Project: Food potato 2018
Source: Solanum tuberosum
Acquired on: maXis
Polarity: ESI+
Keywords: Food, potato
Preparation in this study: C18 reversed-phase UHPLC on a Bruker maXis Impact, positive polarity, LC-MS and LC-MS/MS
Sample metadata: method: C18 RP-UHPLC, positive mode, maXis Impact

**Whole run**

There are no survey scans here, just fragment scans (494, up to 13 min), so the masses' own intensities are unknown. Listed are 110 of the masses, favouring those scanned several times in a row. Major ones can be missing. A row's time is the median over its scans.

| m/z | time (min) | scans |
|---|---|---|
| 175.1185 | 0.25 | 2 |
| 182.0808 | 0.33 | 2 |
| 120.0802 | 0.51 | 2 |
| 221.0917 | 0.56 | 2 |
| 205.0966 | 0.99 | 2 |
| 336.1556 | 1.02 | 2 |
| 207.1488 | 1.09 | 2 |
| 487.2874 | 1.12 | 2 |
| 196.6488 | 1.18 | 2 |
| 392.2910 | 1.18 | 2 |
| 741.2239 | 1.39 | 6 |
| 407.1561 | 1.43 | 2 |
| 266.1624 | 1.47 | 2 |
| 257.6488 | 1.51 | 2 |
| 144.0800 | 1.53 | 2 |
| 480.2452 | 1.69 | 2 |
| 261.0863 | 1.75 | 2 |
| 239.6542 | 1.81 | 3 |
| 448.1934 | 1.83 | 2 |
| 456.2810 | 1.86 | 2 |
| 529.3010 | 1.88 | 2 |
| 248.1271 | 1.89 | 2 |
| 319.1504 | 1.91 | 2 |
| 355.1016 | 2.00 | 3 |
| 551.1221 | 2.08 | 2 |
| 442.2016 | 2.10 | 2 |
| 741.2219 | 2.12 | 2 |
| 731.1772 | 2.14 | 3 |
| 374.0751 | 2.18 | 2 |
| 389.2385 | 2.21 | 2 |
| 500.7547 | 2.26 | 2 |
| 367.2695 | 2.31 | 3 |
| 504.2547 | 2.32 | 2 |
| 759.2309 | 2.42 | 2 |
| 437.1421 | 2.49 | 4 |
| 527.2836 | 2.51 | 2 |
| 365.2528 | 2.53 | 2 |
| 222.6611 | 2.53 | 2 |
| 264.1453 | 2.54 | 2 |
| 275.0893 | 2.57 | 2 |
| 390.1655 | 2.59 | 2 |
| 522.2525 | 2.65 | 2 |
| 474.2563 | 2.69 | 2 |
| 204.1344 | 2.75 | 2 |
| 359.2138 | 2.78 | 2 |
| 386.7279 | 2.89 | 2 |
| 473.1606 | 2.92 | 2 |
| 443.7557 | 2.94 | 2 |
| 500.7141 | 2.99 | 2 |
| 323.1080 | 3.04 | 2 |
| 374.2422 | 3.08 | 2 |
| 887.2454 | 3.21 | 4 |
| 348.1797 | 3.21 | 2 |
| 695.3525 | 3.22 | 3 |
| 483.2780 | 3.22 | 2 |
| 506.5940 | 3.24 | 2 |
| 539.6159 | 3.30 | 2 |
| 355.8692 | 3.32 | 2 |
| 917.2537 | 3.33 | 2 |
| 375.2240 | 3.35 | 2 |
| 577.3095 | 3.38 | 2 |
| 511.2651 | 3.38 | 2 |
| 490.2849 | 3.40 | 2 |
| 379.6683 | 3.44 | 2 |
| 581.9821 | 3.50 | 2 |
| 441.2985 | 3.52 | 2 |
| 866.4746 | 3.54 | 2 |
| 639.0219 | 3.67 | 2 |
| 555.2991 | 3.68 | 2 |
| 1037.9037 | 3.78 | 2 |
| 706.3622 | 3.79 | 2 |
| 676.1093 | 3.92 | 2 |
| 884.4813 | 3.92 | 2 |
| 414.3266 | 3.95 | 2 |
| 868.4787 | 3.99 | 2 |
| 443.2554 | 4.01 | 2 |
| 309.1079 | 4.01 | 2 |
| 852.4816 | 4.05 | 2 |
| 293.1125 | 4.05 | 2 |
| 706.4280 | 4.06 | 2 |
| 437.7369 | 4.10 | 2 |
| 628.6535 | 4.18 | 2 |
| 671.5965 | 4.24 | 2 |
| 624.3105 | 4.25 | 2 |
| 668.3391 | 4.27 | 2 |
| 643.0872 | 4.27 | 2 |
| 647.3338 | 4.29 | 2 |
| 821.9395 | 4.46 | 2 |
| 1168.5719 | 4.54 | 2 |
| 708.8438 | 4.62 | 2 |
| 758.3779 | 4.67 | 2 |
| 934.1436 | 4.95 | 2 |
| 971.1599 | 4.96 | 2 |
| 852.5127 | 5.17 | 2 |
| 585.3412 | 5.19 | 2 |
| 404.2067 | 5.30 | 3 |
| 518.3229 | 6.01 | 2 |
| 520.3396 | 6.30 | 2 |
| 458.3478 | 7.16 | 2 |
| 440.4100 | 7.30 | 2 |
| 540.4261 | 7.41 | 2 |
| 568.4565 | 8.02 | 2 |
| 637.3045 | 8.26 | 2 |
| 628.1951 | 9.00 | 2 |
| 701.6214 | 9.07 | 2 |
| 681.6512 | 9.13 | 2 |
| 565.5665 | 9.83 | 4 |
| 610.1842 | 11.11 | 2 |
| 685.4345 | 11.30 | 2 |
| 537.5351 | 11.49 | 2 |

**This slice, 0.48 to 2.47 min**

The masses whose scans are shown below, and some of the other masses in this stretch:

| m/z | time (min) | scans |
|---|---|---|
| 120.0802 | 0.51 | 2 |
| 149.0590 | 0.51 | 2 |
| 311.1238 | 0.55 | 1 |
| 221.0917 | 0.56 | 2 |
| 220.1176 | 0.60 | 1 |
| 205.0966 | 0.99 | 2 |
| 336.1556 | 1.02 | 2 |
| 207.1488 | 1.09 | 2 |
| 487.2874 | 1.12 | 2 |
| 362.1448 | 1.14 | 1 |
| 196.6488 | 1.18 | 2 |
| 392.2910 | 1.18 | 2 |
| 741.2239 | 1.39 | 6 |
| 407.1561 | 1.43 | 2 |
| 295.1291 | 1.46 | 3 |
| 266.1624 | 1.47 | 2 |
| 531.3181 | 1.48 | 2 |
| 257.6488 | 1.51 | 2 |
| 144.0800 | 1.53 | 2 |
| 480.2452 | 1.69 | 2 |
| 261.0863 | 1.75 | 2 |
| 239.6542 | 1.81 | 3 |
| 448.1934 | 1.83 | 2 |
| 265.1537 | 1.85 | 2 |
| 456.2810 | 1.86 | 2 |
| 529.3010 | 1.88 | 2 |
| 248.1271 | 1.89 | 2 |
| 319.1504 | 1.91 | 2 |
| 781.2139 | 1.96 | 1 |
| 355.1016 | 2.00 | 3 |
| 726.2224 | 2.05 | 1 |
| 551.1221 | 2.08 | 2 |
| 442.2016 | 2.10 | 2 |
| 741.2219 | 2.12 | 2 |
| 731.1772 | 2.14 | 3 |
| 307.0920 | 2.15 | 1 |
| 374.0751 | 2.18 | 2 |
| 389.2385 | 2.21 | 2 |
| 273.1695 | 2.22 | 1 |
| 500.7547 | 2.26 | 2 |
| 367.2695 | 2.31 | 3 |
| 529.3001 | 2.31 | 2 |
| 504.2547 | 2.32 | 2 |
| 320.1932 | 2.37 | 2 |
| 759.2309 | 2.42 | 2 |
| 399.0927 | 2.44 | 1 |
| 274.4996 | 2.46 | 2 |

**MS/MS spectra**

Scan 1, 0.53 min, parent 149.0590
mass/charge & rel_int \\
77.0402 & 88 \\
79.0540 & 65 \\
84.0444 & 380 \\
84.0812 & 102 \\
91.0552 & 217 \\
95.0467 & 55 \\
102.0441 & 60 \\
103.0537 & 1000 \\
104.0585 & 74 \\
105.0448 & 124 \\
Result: Precursor loses CH2O2 to 103.0537. Fragments with one fitting formula: 84.0812 C5H10N+.

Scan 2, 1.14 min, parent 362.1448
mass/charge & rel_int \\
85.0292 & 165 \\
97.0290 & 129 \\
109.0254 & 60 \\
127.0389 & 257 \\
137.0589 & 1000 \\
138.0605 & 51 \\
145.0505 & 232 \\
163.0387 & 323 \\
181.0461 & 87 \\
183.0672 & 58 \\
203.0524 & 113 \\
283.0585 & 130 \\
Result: Likely formula C15H20O9 ([M+NH4]+, ion C15H24NO9+). (p = 0.88).
Peak assignments: 85.0292 = C4H5O2+; 97.0290 = C5H5O2+; 127.0389 = C6H7O3+; 137.0589 = C8H9O2+; 145.0505 = C6H9O4+; 163.0387 = C9H7O3+; 203.0524 = C8H11O6+ (loss of C7H13NO3)

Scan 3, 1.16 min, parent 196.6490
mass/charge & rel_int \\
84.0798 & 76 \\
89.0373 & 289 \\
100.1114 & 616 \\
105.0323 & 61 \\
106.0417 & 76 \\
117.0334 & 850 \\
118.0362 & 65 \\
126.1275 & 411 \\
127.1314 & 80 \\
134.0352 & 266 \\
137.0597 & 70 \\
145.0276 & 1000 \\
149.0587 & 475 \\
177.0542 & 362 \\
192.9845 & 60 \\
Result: Not annotated.

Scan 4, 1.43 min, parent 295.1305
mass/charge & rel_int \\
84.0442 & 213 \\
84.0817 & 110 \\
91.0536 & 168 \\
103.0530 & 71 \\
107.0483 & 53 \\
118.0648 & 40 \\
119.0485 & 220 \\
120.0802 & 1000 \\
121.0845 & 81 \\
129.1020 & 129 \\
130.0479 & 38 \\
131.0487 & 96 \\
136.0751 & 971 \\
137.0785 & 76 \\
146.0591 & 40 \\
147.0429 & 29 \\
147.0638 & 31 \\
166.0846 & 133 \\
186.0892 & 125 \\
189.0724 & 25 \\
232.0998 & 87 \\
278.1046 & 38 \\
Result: Likely Glutamylphenylalanine, NC(CCC(=O)NC(Cc1ccccc1)C(=O)O)C(=O)O (C14H18N2O5, [M+H]+). This scan alone may not settle the call. (p = 0.88).
Peak assignments: 84.0442 = C4H6NO+; 84.0817 = C5H10N+; 91.0536 = C7H7+ benzyl/tropylium; 103.0530 = C8H7+ (loss of C6H12N2O5); 107.0483 = C7H7O+ (loss of C7H12N2O4); 119.0485 = C8H7O+ (loss of C6H12N2O4); 131.0487 = C9H7O+ (loss of C5H12N2O4); 136.0751 = C8H10NO+ (loss of C6H9NO4); 166.0846 = C9H12NO2+ from *NC(Cc1ccccc1)C(=O)O; 186.0892 = C12H12NO+ (loss of C2H7NO4)
Candidates for C14H18N2O5 [M+H]+, with the chance of each: Glutamylphenylalanine, NC(CCC(=O)NC(Cc1ccccc1)C(=O)O)C(=O)O, p=0.88; something else, p=0.12

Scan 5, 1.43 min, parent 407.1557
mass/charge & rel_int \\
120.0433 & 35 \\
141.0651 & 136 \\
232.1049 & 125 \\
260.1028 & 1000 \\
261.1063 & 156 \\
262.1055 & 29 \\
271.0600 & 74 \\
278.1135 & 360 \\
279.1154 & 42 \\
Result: Best ion formula, uncertain: C18H23N4O7+. (p = 0.66).
Peak assignments: 141.0651 = C6H9N2O2+; 232.1049 = C12H14N3O2+ (loss of C6H9NO5); 260.1028 = C13H14N3O3+ (loss of C5H9NO4); 271.0600 = C15H11O5+ (loss of C3H12N4O2); 278.1135 = C13H16N3O4+ (loss of C5H7NO3)

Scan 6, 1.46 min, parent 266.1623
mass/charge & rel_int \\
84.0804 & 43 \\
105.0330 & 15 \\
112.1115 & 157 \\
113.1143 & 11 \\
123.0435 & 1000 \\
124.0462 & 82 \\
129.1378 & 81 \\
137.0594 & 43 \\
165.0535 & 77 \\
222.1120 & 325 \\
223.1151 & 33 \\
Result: Fragments with one fitting formula: 129.1378 C7H17N2+, 112.1115 C7H14N+.

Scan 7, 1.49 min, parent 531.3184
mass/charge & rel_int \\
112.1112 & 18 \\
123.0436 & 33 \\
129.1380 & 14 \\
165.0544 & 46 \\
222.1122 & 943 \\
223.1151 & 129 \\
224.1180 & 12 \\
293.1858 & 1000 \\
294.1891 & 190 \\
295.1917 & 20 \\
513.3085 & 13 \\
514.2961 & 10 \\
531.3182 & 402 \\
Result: Likely Kukoamine A, O=C(CCc1ccc(O)c(O)c1)NCCCNCCCCNCCCNC(=O)CCc1ccc(O)c(O)c1 (C28H42N4O6, [M+H]+). (p = 0.80).
Peak assignments: 165.0544 = C9H9O3+ from *C(=O)CCc1ccc(O)c(O)c1; 222.1122 = C12H16NO3+ from *CCCNC(=O)CCc1ccc(O)c(O)c1; 531.3182 = C28H43N4O6+ (precursor)
Candidates for C28H42N4O6 [M+H]+, with the chance of each: Kukoamine A, O=C(CCc1ccc(O)c(O)c1)NCCCNCCCCNCCCNC(=O)CCc1ccc(O)c(O)c1, p=0.80; Kukoamine B, NCCCN(CCCCNCCCNC(=O)CCc1ccc(O)c(O)c1)C(=O)CCc1ccc(O)c(O)c1, p=0.14; something else, p=0.06

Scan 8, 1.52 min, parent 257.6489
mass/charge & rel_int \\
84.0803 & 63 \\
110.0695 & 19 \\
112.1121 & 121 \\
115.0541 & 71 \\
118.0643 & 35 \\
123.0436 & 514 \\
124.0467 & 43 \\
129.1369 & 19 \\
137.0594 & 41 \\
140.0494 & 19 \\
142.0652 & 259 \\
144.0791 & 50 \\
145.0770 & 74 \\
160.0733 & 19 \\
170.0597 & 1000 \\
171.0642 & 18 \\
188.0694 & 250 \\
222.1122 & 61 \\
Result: No annotation.

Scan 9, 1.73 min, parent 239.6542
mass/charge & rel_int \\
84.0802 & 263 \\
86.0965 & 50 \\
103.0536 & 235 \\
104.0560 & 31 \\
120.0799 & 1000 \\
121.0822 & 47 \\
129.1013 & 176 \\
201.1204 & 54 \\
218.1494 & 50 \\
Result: No confident match or formula.

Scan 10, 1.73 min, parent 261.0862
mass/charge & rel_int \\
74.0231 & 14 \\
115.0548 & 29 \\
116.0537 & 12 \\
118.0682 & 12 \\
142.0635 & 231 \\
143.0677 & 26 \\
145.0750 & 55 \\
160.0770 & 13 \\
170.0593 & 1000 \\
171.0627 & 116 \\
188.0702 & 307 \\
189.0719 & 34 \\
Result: Tentatively O=C(O)C1Cc2c([nH]c3ccccc23)C(C(=O)O)N1 (C13H12N2O4, [M+H]+). (p = 0.59).
Peak assignments: 142.0635 = C10H8N+ (loss of C3H5NO4); 145.0750 = C9H9N2+ (loss of C4H4O4); 170.0593 = C11H8NO+ (loss of C2H5NO3); 188.0702 = C11H10NO2+ (loss of C2H3NO2)
Candidates for C13H12N2O4 [M+H]+, with the chance of each: O=C(O)C1Cc2c([nH]c3ccccc23)C(C(=O)O)N1, p=0.59; something else, p=0.41

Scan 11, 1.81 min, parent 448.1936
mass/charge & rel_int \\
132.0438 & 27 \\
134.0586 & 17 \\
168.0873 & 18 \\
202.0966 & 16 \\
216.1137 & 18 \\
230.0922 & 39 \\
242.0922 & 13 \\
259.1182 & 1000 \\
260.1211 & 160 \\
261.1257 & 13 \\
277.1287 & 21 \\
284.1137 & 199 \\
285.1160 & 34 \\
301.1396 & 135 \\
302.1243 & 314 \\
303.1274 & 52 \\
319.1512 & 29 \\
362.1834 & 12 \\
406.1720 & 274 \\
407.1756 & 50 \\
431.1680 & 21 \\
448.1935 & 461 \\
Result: Tentatively NC1=NC2NCC(CNc3ccc(C(=O)NC(CCC(=O)O)C(=O)O)cc3)NC2C(=O)N1 (C19H25N7O6, [M+H]+). (p = 0.59).
Peak assignments: 302.1243 = C14H16N5O3+ (loss of C5H10N2O3); 406.1720 = C18H24N5O6+ (loss of CH2N2); 448.1935 = C19H26N7O6+ (precursor)
Candidates for C19H25N7O6 [M+H]+, with the chance of each: NC1=NC2NCC(CNc3ccc(C(=O)NC(CCC(=O)O)C(=O)O)cc3)NC2C(=O)N1, p=0.59; something else, p=0.41

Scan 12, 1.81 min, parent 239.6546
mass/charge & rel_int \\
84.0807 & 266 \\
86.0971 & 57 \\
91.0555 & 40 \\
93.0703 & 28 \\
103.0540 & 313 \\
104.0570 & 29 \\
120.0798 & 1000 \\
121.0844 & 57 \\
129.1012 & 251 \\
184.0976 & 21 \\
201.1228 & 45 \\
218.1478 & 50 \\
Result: Unknown.

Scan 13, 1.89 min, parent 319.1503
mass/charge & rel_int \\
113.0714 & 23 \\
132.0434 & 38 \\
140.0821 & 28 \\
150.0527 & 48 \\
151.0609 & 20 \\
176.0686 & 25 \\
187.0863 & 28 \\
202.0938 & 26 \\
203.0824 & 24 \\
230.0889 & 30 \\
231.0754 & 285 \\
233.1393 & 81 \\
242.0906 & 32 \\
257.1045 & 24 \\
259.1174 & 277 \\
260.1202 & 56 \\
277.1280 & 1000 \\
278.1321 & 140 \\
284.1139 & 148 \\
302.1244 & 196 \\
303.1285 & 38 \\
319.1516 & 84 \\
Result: Best ion formula, uncertain: C14H19N6O3+. This scan alone may not settle the call. (p = 0.72).
Peak assignments: 231.0754 = C12H11N2O3+ (loss of C2H8N4); 233.1393 = C12H17N4O+ (loss of C2H2N2O2); 259.1174 = C13H15N4O2+ (loss of CH4N2O); 277.1280 = C13H17N4O3+ (loss of CH2N2); 284.1139 = C14H14N5O2+ (loss of H2O + NH3); 302.1244 = C14H16N5O3+ (loss of NH3); 319.1516 = C14H19N6O3+ (precursor)

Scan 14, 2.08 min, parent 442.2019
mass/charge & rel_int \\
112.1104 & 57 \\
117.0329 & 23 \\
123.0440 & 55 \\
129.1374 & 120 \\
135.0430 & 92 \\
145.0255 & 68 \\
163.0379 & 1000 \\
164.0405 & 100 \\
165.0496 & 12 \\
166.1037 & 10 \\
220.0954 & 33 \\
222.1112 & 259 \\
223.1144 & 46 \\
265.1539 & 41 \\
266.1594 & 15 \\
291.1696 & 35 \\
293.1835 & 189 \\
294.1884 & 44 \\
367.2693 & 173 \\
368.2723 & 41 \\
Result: Fragments with one fitting formula: 129.1374 C7H17N2+, 112.1104 C7H14N+.

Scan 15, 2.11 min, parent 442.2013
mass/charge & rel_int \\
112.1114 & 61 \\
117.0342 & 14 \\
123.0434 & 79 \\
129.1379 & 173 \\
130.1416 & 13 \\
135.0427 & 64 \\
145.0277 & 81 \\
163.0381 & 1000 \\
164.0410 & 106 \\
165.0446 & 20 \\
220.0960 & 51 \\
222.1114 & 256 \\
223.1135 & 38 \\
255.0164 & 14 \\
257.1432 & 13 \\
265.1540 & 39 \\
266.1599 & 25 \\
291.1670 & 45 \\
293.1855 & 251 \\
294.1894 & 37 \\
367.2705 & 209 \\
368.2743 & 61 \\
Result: Fragments with one fitting formula: 129.1379 C7H17N2+, 112.1114 C7H14N+.

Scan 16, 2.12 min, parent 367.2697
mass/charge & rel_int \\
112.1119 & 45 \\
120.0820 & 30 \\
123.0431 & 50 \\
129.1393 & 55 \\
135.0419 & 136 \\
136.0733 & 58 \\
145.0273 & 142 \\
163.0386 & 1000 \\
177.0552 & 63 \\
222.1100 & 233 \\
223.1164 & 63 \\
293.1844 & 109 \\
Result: Tentatively NCCCNCCCCNCCCNC(=O)CCc1ccc(O)c(O)c1 (C19H34N4O3, [M+H]+). (p = 0.68).
Peak assignments: 112.1119 = C7H14N+; 123.0431 = C7H7O2+; 129.1393 = C7H17N2+; 145.0273 = C9H5O2+; 163.0386 = C9H7O3+; 177.0552 = C10H9O3+; 222.1100 = C12H16NO3+ (loss of C7H19N3); 223.1164 = C10H15N4O2+ (loss of C9H20O); 293.1844 = C16H25N2O3+ (loss of C3H10N2)
Candidates for C19H34N4O3 [M+H]+, with the chance of each: NCCCNCCCCNCCCNC(=O)CCc1ccc(O)c(O)c1, p=0.68; something else, p=0.32

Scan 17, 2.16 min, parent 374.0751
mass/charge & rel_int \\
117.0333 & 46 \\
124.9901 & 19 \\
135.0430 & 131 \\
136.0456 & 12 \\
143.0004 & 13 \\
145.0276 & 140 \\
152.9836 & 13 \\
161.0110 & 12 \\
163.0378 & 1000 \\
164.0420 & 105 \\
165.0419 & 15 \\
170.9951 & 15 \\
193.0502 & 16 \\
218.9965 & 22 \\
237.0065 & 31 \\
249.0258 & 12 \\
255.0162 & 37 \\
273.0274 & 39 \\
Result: Ranked ion formulas (unconfirmed): C13H17N3O8P+ 0.10.

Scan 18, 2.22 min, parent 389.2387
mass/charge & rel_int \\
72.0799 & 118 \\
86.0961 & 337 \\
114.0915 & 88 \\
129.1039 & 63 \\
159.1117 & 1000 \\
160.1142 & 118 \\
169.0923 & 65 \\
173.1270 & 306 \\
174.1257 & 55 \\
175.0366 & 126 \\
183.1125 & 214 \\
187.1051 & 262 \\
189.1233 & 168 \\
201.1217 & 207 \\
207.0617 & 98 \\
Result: Likely formula C17H32N4O6 ([M+H]+, ion C17H33N4O6+). (p = 0.82).
Peak assignments: 72.0799 = C4H10N+; 86.0961 = C5H12N+; 114.0915 = C6H12NO+; 159.1117 = C7H15N2O2+; 173.1270 = C8H17N2O2+; 174.1257 = C12H16N+; 183.1125 = C9H15N2O2+; 187.1051 = C8H15N2O3+; 189.1233 = C8H17N2O3+; 201.1217 = C9H17N2O3+ (loss of C8H16N2O3)
Candidates for C17H32N4O6 [M+H]+, with the chance of each: CCC(C)C(NC(=O)C(N)CO)C(=O)NC(C(=O)NC(C)C(=O)O)C(C)C, p=0.10; CC(C)CC(N)C(=O)NC(CO)C(=O)NC(C(=O)NC(C)C(=O)O)C(C)C (in silico), p=0.05; CCC(C)C(N)C(=O)NC(CO)C(=O)NC(C(=O)NC(C)C(=O)O)C(C)C (in silico), p=0.03; something else, p=0.82

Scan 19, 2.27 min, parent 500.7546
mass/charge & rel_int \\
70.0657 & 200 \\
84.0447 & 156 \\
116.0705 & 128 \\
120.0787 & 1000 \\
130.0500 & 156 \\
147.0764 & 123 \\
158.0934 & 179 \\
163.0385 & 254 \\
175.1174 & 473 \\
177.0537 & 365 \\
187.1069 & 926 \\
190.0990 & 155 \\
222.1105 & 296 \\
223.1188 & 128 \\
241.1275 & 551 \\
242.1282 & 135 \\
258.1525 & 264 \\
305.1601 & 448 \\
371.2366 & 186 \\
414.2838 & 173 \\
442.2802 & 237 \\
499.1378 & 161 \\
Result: Fragments with one fitting formula: 116.0705 C5H10NO2+, 84.0447 C4H6NO+, 70.0657 C4H8N+. Possible markers: 84.0447 (glutamate or glutamine fragment), 70.0657 (proline immonium).

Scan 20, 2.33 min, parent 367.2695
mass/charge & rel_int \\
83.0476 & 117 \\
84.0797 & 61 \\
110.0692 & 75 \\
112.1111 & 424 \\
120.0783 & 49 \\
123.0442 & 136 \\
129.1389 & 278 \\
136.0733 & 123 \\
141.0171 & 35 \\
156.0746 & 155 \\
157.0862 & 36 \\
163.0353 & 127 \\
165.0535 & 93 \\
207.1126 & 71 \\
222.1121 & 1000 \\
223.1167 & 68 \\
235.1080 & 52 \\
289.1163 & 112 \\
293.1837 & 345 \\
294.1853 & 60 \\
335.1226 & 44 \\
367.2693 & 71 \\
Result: Tentatively NCCCNCCCCNCCCNC(=O)CCc1ccc(O)c(O)c1 or a related isomer (C19H34N4O3, [M+H]+). (p = 0.53).
Peak assignments: 83.0476 = C5H7O+; 84.0797 = C5H10N+; 110.0692 = C5H8N3+; 112.1111 = C7H14N+; 123.0442 = C7H7O2+; 129.1389 = C7H17N2+; 156.0746 = C6H10N3O2+; 165.0535 = C9H9O3+; 207.1126 = C11H15N2O2+ (loss of C8H20N2O); 222.1121 = C12H16NO3+ (loss of C7H19N3); 293.1837 = C16H25N2O3+ (loss of C3H10N2); 367.2693 = C19H35N4O3+ (precursor)
Candidates for C19H34N4O3 [M+H]+, with the chance of each: NCCCNCCCCNCCCNC(=O)CCc1ccc(O)c(O)c1, p=0.48; NCCCNCCCCN(CCCN)C(=O)CCc1ccc(O)c(O)c1, p=0.05; something else, p=0.47

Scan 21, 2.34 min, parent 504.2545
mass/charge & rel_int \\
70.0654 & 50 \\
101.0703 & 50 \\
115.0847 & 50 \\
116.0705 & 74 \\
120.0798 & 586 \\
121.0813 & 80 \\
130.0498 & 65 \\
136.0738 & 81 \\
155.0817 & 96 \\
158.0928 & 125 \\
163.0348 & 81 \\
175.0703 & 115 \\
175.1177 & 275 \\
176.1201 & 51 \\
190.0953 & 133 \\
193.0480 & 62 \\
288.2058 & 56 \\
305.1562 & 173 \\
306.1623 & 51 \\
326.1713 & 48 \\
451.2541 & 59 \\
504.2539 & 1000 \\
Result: Likely formula C23H33N7O6 ([M+H]+, ion C23H34N7O6+). (p = 0.89).
Peak assignments: 70.0654 = C4H8N+; 101.0703 = C4H9N2O+; 116.0705 = C5H10NO2+; 130.0498 = C5H8NO3+; 155.0817 = C7H11N2O2+; 175.1177 = C6H15N4O2+; 190.0953 = C10H12N3O+; 288.2058 = C17H26N3O+; 504.2539 = C23H34N7O6+ (precursor)
Candidates for C23H33N7O6 [M+H]+, with the chance of each: CC(NC(=O)C1CCC(=O)N1)C(=O)NC(Cc1ccccc1)C(=O)NC(CCCNC(=N)N)C(=O)O (in silico), p=0.22; something else, p=0.78

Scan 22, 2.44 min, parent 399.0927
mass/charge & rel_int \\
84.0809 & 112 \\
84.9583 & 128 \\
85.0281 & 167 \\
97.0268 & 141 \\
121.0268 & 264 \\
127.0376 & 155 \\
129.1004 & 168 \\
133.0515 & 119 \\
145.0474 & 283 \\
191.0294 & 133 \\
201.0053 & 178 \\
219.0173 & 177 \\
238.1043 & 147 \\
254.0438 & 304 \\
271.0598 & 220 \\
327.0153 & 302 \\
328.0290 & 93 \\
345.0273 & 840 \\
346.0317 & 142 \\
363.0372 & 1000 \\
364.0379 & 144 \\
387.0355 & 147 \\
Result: Fragments with one fitting formula: 84.0809 C5H10N+.

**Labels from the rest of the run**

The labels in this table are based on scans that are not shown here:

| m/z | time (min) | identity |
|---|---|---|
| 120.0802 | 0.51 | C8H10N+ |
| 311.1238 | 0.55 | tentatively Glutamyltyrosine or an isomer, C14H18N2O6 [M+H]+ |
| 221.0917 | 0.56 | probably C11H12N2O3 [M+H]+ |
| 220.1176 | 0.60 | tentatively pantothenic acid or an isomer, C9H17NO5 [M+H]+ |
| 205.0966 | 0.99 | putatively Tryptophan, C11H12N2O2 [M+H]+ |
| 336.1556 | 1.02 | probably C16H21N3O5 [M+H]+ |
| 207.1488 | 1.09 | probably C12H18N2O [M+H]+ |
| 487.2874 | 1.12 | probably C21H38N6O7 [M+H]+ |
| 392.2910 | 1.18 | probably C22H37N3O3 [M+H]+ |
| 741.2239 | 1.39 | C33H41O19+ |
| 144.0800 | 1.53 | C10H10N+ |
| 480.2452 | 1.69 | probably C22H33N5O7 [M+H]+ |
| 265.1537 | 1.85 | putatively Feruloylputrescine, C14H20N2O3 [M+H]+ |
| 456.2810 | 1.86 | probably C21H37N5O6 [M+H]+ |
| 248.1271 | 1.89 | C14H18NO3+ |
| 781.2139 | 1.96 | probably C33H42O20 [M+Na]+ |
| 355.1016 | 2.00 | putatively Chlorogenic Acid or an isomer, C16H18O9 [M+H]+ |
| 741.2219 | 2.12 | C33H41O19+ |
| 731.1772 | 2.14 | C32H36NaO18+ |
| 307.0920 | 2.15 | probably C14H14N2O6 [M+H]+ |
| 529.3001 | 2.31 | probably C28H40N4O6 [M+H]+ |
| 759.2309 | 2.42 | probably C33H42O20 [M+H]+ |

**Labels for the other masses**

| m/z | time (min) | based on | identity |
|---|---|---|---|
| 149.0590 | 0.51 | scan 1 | unknown |
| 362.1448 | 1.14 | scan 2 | probably C15H20O9 [M+NH4]+ |
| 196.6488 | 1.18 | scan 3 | unknown |
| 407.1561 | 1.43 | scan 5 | tentatively C18H23N4O7+ |
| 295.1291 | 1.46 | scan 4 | likely Glutamylphenylalanine, C14H18N2O5 [M+H]+ |
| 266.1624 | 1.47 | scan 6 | unknown |
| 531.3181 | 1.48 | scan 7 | likely Kukoamine A, C28H42N4O6 [M+H]+ |
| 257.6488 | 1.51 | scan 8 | unknown |
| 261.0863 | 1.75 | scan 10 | tentatively O=C(O)C1Cc2c([nH]c3ccccc23)C(C(=O)O)N1, C13H12N2O4 [M+H]+ |
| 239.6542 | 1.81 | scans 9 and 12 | unknown |
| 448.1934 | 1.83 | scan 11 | tentatively NC1=NC2NCC(CNc3ccc(C(=O)NC(CCC(=O)O)C(=O)O)cc3)NC2C(=O)N1, C19H25N7O6 [M+H]+ |
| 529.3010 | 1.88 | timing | probably [2M+H]+ of the molecule that gives 265.1537 (putatively Feruloylputrescine) |
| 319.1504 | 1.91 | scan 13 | tentatively C14H19N6O3+ |
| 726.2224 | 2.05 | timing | probably [2M+NH4]+ of the molecule that gives 355.1016 (putatively Chlorogenic Acid or an isomer) |
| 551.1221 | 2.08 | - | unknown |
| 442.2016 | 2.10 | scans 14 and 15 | unknown |
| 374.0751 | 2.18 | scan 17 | unknown |
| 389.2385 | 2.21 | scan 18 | probably C17H32N4O6 [M+H]+ |
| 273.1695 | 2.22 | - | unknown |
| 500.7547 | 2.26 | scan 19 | unknown |
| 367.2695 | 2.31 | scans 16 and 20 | tentatively NCCCNCCCCNCCCNC(=O)CCc1ccc(O)c(O)c1, C19H34N4O3 [M+H]+ |
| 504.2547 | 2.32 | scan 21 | probably C23H33N7O6 [M+H]+ |
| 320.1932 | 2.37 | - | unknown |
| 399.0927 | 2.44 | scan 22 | unknown |
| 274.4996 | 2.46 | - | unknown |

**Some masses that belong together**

- At 1.85 min, 2 masses probably come from one molecule, putatively Feruloylputrescine (C14H20N2O3): 265.1537 [M+H]+ and 529.3010 [2M+H]+.
- At 2.00 min, 2 masses probably come from one molecule, putatively Chlorogenic Acid or an isomer (C16H18O9): 355.1016 [M+H]+ and 726.2224 [2M+NH4]+.